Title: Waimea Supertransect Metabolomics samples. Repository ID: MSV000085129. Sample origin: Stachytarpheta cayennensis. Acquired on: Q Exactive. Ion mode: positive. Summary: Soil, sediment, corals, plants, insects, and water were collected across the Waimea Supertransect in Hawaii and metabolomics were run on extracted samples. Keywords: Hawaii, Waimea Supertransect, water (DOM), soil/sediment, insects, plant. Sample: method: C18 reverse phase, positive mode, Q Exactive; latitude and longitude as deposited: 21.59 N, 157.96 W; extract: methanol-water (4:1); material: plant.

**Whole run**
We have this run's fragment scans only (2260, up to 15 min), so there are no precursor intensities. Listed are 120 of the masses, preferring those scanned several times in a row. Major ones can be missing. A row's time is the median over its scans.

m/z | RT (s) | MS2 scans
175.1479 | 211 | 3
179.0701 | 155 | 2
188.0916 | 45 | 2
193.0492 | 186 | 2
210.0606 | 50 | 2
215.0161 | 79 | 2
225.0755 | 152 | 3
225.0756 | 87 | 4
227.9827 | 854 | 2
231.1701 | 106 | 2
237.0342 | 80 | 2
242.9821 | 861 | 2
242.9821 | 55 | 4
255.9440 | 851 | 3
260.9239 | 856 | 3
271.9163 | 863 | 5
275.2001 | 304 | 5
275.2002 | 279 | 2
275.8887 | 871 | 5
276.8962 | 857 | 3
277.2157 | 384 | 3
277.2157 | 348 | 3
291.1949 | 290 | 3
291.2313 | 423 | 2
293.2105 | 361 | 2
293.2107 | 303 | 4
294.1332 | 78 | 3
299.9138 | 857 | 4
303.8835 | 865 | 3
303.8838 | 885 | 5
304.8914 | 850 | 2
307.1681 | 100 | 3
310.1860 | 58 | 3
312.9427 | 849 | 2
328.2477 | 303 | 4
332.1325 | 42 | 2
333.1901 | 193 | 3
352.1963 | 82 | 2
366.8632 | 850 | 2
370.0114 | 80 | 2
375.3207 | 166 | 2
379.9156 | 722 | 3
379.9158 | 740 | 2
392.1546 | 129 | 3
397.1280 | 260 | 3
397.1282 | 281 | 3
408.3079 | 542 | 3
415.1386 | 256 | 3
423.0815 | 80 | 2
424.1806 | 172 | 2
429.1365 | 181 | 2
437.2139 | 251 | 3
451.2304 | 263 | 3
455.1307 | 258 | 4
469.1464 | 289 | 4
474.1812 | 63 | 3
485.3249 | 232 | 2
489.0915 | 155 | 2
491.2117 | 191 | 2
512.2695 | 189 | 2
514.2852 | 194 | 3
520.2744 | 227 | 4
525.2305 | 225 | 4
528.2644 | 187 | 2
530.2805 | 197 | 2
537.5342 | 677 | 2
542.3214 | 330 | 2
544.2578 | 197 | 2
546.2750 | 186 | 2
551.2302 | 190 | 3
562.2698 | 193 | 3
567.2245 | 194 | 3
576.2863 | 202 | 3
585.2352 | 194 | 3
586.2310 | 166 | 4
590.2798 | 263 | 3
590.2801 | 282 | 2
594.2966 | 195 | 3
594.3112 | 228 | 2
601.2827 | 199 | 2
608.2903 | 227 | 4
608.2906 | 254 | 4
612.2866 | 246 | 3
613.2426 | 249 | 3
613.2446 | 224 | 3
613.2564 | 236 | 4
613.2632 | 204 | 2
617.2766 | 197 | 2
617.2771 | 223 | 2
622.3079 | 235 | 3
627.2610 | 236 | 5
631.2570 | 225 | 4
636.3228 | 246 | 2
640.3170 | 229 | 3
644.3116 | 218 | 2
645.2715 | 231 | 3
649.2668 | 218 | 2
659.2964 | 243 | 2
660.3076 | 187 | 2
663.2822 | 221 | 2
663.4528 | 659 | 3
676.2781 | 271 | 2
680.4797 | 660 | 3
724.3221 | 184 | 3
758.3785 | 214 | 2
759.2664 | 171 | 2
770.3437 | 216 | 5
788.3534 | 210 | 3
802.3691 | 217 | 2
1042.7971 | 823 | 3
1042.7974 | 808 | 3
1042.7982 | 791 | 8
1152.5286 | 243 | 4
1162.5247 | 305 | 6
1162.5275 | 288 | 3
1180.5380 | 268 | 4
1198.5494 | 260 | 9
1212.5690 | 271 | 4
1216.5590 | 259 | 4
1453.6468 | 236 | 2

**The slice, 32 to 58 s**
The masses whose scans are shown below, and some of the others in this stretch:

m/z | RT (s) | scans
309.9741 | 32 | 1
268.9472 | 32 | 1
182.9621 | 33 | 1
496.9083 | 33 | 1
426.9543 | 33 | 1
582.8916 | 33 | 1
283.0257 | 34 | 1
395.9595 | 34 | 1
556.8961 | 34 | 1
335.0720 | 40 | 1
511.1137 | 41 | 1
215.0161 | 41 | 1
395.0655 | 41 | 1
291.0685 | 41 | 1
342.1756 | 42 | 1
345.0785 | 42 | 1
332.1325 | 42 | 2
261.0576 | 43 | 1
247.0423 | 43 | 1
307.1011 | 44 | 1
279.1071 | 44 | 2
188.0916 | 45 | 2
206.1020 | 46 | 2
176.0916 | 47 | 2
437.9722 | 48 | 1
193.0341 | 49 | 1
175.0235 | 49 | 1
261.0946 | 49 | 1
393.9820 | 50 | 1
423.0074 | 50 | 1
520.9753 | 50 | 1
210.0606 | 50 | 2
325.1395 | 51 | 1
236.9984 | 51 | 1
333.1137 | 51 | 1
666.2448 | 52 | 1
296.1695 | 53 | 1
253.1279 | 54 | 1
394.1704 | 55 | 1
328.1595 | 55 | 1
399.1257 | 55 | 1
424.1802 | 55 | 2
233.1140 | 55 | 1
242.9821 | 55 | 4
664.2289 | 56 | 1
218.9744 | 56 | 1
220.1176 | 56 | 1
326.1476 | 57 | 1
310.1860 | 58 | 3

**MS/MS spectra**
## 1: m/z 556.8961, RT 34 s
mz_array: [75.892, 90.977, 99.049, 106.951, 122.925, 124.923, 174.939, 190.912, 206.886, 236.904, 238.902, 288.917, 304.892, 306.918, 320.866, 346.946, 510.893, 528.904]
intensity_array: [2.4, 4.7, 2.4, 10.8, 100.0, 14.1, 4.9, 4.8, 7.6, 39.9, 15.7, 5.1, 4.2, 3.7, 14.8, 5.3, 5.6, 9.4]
Likely inorganic or metal-containing ion. Estimated probability 0.65.

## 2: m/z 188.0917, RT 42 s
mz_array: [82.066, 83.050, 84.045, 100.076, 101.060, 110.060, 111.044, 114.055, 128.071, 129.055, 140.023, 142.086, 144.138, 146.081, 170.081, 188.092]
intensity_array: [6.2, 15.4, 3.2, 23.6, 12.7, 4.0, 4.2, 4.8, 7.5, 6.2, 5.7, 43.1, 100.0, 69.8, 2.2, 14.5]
Likely formula C8H13NO4 ([M+H]+, ion C8H14NO4+). Estimated probability 0.89.
Ranked candidates for C8H13NO4 [M+H]+: 0.08 5-(acetamidomethyl)oxolane-2-carboxylic acid, CC(=O)NCC1CCC(C(=O)O)O1; 0.04 6-acetamido-2-oxohexanoic acid, CC(=O)NCCCCC(=O)C(=O)O; 0.88 other
Annotated peaks: 82.066: C5H8N+; 83.050: C5H7O+; 100.076: C5H10NO+; 101.060: C5H9O2+; 111.044: C6H7O2+; 114.055: C5H8NO2+; 128.071: C6H10NO2+; 129.055: C6H9O3+; 142.086: C7H12NO2+; 146.081: C6H12NO3+; 188.092: C8H14NO4+ (precursor)

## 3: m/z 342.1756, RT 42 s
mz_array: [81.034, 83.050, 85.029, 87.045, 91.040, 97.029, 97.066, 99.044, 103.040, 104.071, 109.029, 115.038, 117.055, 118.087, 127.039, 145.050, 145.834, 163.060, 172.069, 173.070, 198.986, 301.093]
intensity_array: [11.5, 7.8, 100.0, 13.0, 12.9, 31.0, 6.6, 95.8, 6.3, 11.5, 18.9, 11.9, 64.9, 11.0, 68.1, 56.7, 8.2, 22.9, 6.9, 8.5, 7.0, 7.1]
Likely formula C13H24O9 ([M+NH4]+, ion C13H28NO9+). Estimated probability 0.88.
Annotated peaks: 81.034: C5H5O+; 83.050: C5H7O+; 85.029: C4H5O2+; 87.045: C4H7O2+; 91.040: C3H7O3+; 97.029: C5H5O2+; 97.066: C6H9O+; 99.044: C5H7O2+; 103.040: C4H7O3+; 109.029: C6H5O2+; 117.055: C5H9O3+; 127.039: C6H7O3+; 145.050: C6H9O4+; 163.060: C6H11O5+

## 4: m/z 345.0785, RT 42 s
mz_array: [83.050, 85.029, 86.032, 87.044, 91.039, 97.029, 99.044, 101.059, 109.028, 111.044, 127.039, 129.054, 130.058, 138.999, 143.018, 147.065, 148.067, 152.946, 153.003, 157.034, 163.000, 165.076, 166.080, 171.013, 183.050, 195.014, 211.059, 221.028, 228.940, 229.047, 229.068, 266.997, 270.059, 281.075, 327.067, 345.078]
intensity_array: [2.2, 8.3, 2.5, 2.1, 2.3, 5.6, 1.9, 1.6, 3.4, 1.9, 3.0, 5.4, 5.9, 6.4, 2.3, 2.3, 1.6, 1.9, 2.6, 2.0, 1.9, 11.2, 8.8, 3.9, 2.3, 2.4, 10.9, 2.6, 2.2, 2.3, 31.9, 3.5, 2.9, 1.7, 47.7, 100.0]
Best ion formula, uncertain: C12H18NaO10+. Another ion of the same compound would help confirm this. Estimated probability 0.65.
Annotated peaks: 83.050: C5H7O+; 85.029: C4H5O2+; 87.044: C4H7O2+; 91.039: C3H7O3+; 97.029: C5H5O2+; 109.028: C6H5O2+; 127.039: C6H7O3+; 129.054: C6H9O3+; 138.999: C4H4NaO4+; 147.065: C6H11O4+; 165.076: C6H13O5+; 183.050: C5H11O7+; 195.014: C5H7O8+; 211.059: C8H12NaO5+; 221.028: C5H10NaO8+; 229.068: C8H14NaO6+; 345.078: C12H18NaO10+ (precursor)

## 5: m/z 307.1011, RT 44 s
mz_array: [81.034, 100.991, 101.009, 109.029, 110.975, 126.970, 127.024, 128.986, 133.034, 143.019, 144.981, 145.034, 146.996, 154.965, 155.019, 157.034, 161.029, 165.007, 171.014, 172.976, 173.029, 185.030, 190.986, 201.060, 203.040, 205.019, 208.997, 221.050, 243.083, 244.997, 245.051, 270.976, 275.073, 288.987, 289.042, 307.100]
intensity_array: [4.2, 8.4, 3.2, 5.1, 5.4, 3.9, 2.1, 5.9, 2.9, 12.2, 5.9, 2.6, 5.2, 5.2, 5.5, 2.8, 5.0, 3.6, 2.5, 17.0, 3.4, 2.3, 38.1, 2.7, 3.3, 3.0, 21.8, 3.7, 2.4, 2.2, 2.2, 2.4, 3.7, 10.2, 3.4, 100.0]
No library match. Formula: undetermined. By mass alone: 109.029 C6H5O2+, 81.034 C5H5O+.

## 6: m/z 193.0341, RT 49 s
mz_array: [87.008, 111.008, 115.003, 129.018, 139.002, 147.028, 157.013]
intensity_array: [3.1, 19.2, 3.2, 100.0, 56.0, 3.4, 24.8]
Neutral formula C6H8O7 ([M+H]+); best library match Citric acid, SMILES O=C(O)CC(O)(CC(=O)O)C(=O)O. Belongs to Organic acids and derivatives > Carboxylic acids and derivatives.
Annotated peaks: 87.008: C3H3O3+; 111.008: C5H3O3+; 115.003: C4H3O4+; 129.018: C5H5O4+; 147.028: C5H7O5+; 157.013: C6H5O5+

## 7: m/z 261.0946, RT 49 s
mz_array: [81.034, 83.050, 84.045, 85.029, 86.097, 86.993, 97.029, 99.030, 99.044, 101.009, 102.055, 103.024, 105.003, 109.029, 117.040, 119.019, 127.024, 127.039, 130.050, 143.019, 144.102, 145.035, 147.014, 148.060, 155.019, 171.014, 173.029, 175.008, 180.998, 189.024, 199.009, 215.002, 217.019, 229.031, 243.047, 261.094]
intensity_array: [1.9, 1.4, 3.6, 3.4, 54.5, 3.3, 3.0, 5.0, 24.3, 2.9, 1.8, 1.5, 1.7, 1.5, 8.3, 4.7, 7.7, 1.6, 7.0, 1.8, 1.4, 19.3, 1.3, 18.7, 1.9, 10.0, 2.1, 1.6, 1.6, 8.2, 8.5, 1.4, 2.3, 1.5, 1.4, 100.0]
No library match. Formula: undetermined. By mass alone: 130.050 C5H8NO3+, 99.044 C5H7O2+, 97.029 C5H5O2+, 86.097 C5H12N+, 85.029 C4H5O2+, 84.045 C4H6NO+. Commonly read as 86.097 (leucine or isoleucine immonium), though other structures fit.

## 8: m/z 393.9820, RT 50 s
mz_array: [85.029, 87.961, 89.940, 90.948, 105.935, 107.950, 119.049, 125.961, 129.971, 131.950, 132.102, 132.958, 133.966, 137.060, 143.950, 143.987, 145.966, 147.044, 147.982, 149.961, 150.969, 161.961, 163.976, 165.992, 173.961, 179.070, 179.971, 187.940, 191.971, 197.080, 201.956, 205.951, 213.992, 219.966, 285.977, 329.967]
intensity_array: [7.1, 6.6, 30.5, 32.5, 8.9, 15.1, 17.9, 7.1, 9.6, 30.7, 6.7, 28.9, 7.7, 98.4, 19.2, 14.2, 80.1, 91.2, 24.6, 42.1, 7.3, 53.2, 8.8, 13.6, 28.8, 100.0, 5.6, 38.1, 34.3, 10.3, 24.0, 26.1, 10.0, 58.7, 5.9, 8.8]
Likely inorganic or metal-containing ion. Estimated probability 0.80.

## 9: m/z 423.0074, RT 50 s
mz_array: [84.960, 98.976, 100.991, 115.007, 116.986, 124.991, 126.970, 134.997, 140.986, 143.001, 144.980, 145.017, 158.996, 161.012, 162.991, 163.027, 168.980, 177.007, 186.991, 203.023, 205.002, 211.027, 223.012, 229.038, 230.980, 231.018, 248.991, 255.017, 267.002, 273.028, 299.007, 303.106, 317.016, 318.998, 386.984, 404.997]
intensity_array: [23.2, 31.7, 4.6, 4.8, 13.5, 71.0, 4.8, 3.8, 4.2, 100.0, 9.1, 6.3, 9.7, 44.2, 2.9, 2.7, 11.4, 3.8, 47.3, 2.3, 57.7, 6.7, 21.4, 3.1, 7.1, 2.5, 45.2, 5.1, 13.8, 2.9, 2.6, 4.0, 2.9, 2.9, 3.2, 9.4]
Probably not a sample metabolite as such: calcium adduct ion, CaC13H14NO11Na+. Estimated probability 0.69.

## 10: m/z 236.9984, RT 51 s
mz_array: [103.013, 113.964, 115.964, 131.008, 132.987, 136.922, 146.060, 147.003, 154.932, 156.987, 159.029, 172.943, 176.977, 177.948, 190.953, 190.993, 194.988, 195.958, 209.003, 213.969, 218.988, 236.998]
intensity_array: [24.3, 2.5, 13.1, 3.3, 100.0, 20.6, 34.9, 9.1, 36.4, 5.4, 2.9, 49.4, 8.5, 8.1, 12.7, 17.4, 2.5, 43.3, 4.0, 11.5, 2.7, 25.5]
Appears at about the same time as scan 6, and the two masses fit one molecule, C6H8O7, as [M+H]+ there and [M+2Na-H]+ here. Going by this scan only: Likely inorganic or metal-containing ion. Estimated probability 0.80.

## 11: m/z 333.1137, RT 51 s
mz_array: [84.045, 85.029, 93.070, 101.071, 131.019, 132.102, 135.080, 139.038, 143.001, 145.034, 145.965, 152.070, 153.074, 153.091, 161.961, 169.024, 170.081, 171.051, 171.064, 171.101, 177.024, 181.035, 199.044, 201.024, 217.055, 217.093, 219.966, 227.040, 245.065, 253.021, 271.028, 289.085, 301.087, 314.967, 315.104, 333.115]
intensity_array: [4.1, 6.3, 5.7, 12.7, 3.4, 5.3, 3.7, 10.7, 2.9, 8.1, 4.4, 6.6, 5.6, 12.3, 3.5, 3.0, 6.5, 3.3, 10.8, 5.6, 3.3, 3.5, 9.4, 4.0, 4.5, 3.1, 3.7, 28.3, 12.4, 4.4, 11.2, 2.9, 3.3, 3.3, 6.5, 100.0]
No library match. Formula: undetermined. Mass differences fit H2O to 315.104, CH4O to 301.087. By mass alone: 132.102 C6H14NO2+, 101.071 C4H9N2O+, 93.070 C7H9+, 85.029 C4H5O2+, 84.045 C4H6NO+.

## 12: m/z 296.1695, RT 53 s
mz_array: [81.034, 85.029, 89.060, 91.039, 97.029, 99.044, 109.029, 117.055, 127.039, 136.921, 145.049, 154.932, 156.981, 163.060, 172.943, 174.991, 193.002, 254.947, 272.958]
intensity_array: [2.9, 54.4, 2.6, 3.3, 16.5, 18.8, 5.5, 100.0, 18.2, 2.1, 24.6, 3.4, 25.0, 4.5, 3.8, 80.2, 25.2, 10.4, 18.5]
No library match. Formula: undetermined. By mass alone: 117.055 C5H9O3+, 109.029 C6H5O2+, 99.044 C5H7O2+, 97.029 C5H5O2+, 85.029 C4H5O2+.

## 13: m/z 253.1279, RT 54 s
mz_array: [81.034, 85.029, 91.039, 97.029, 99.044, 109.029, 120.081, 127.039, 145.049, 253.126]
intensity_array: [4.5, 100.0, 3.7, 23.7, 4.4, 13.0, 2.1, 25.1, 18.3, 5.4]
Likely formula C10H20O7 ([M+H]+, ion C10H21O7+). Estimated probability 0.95.
Annotated peaks: 81.034: C5H5O+; 85.029: C4H5O2+; 97.029: C5H5O2+; 99.044: C5H7O2+; 109.029: C6H5O2+; 127.039: C6H7O3+; 253.126: C10H21O7+ (precursor)

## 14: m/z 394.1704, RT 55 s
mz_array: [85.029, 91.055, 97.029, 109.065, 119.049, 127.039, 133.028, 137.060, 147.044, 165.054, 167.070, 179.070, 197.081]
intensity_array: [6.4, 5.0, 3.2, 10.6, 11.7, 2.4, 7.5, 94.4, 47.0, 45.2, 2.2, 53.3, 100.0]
Likely formula C16H24O10 ([M+NH4]+, ion C16H28NO10+). Estimated probability 0.99.
Ranked candidates for C16H24O10 [M+NH4]+: 0.06 Guaiacylglycerol 2-glucoside, COc1cc(C(O)C(CO)OC2OC(CO)C(O)C(O)C2O)ccc1O; 0.06 COc1cc(C(O)C(O)CO)ccc1OC1OC(CO)C(O)C(O)C1O; 0.88 other
Annotated peaks: 85.029: C4H5O2+; 91.055: C7H7+; 109.065: C7H9O+; 119.049: C8H7O+; 133.028: C8H5O2+; 137.060: C8H9O2+; 147.044: C9H7O2+; 165.054: C9H9O3+; 179.070: C10H11O3+; 197.081: C10H13O4+

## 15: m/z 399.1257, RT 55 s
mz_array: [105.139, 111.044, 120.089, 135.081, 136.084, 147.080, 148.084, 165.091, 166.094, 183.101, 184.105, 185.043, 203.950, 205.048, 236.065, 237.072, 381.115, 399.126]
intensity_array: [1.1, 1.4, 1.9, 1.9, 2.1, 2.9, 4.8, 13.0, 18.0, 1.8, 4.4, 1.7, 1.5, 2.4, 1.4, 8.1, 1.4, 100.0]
Appears at about the same time as scan 14, and together they fit one molecule, C16H24O10, as [M+NH4]+ there and [M+Na]+ here. So this ion is probably C16H24NaO10+.

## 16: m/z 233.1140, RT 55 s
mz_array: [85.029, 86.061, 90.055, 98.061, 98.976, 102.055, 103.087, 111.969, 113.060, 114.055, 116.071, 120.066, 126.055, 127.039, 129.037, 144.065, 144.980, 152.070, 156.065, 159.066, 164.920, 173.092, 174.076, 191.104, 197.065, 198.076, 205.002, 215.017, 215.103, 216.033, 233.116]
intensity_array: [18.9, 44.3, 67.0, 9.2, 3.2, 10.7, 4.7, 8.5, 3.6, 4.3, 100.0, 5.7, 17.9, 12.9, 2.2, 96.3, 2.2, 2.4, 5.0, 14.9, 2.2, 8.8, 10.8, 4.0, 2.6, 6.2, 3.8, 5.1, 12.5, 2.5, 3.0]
The ion is C9H17N2O5+. Another ion of the same compound would help confirm this. Estimated probability 0.90.
Annotated peaks: 85.029: C4H5O2+; 86.061: C4H8NO+; 90.055: C3H8NO2+; 98.061: C5H8NO+; 102.055: C4H8NO2+; 103.087: C4H11N2O+; 114.055: C5H8NO2+; 116.071: C5H10NO2+; 120.066: C4H10NO3+; 126.055: C6H8NO2+; 127.039: C6H7O3+; 144.065: C6H10NO3+; 156.065: C7H10NO3+; 159.066: C7H11O4+; 173.092: C7H13N2O3+; 174.076: C7H12NO4+; 191.104: C7H15N2O4+; 198.076: C9H12NO4+; 215.103: C9H15N2O4+; 233.116: C9H17N2O5+ (precursor)

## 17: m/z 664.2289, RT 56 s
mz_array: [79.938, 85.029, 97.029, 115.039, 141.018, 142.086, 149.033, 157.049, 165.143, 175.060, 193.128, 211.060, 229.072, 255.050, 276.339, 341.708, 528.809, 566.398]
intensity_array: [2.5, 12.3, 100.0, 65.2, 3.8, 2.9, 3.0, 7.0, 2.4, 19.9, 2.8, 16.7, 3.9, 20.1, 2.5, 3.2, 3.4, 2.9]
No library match. Candidate ion formulas, none certain: C24H42NO20+ 0.87. If C24H42NO20+: peaks explained: 255.050 C11H11O7+, 211.060 C10H11O5+, 175.060 C7H11O5+, 157.049 C7H9O4+, 115.039 C5H7O3+, 97.029 C5H5O2+, 85.029 C4H5O2+.

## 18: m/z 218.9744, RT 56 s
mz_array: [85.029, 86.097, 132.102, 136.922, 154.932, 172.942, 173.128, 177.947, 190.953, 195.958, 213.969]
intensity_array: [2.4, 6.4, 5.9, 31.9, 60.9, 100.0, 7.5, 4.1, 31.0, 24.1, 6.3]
Likely inorganic or metal-containing ion. Estimated probability 0.80.

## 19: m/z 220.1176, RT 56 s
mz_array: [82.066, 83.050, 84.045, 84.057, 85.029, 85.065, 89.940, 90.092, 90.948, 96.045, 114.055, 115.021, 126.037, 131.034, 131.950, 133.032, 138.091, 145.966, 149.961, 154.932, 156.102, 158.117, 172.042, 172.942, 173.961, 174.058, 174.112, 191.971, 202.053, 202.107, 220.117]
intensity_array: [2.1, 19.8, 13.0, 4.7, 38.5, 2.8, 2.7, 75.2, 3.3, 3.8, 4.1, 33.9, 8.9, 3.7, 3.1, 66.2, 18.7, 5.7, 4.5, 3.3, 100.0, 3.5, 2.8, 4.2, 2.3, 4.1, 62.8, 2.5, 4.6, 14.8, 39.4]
Likely formula C9H17NO5 ([M+H]+, ion C9H18NO5+). Estimated probability 0.83. Likely class: Carboxylic acids and derivatives.
Annotated peaks: 83.050: C5H7O+; 84.045: C4H6NO+; 85.029: C4H5O2+; 90.092: C4H12NO+; 114.055: C5H8NO2+; 138.091: C8H12NO+; 156.102: C8H14NO2+; 174.112: C8H16NO3+; 202.107: C9H16NO4+; 220.117: C9H18NO5+ (precursor)

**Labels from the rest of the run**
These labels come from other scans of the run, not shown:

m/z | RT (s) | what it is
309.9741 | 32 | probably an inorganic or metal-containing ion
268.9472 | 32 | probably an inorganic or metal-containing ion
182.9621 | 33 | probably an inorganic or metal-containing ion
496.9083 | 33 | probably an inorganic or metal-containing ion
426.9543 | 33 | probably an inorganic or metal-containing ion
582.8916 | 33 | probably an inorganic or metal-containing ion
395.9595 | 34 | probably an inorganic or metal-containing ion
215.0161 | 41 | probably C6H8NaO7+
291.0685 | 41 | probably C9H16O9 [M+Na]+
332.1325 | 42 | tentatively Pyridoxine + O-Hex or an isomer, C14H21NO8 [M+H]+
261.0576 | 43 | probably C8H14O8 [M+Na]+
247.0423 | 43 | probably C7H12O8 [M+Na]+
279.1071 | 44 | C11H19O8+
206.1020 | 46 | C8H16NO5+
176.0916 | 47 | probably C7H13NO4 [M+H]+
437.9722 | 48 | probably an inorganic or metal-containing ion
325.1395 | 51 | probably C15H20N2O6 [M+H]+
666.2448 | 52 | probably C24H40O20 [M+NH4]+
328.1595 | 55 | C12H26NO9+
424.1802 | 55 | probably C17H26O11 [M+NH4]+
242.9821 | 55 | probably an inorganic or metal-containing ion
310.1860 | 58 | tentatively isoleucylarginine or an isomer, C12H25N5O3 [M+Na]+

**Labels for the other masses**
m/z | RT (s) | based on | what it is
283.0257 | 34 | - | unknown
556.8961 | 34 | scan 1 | probably an inorganic or metal-containing ion
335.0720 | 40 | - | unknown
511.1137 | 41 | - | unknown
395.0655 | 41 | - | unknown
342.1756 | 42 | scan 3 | probably C13H24O9 [M+NH4]+
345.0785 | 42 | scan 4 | tentatively C12H18NaO10+
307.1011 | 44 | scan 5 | unknown
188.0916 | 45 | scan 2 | probably C8H13NO4 [M+H]+
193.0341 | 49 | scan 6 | putatively Citric acid, C6H8O7 [M+H]+
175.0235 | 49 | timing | probably [M+H-H2O]+ of the molecule that gives 193.0341 (putatively Citric acid)
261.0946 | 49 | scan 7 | unknown
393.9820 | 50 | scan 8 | probably an inorganic or metal-containing ion
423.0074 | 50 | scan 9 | probably a calcium adduct ion
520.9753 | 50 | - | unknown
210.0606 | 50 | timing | probably [M+NH4]+ of the molecule that gives 193.0341 (putatively Citric acid)
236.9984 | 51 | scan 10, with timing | probably [M+2Na-H]+ of the molecule that gives 193.0341 (putatively Citric acid)
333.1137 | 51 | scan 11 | unknown
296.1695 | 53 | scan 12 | unknown
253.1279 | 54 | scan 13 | probably C10H20O7 [M+H]+
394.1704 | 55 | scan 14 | probably C16H24O10 [M+NH4]+
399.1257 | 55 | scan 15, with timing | probably [M+Na]+ of the molecule that gives 394.1704 (C16H24O10)
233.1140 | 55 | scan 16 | probably C9H17N2O5+
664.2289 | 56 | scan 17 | unknown
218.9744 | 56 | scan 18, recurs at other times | probably an inorganic or metal-containing ion (perhaps background, or a peak's tail)
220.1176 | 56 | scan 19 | probably C9H17NO5 [M+H]+
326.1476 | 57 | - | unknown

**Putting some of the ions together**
- At 49 s, 4 masses probably come from one molecule, putatively Citric acid (C6H8O7): 193.0341 [M+H]+, 210.0606 [M+NH4]+, 175.0235 [M+H-H2O]+ and 236.9984 [M+2Na-H]+.
- At 55 s, 2 masses probably come from one molecule, C16H24O10: 394.1704 [M+NH4]+ and 399.1257 [M+Na]+.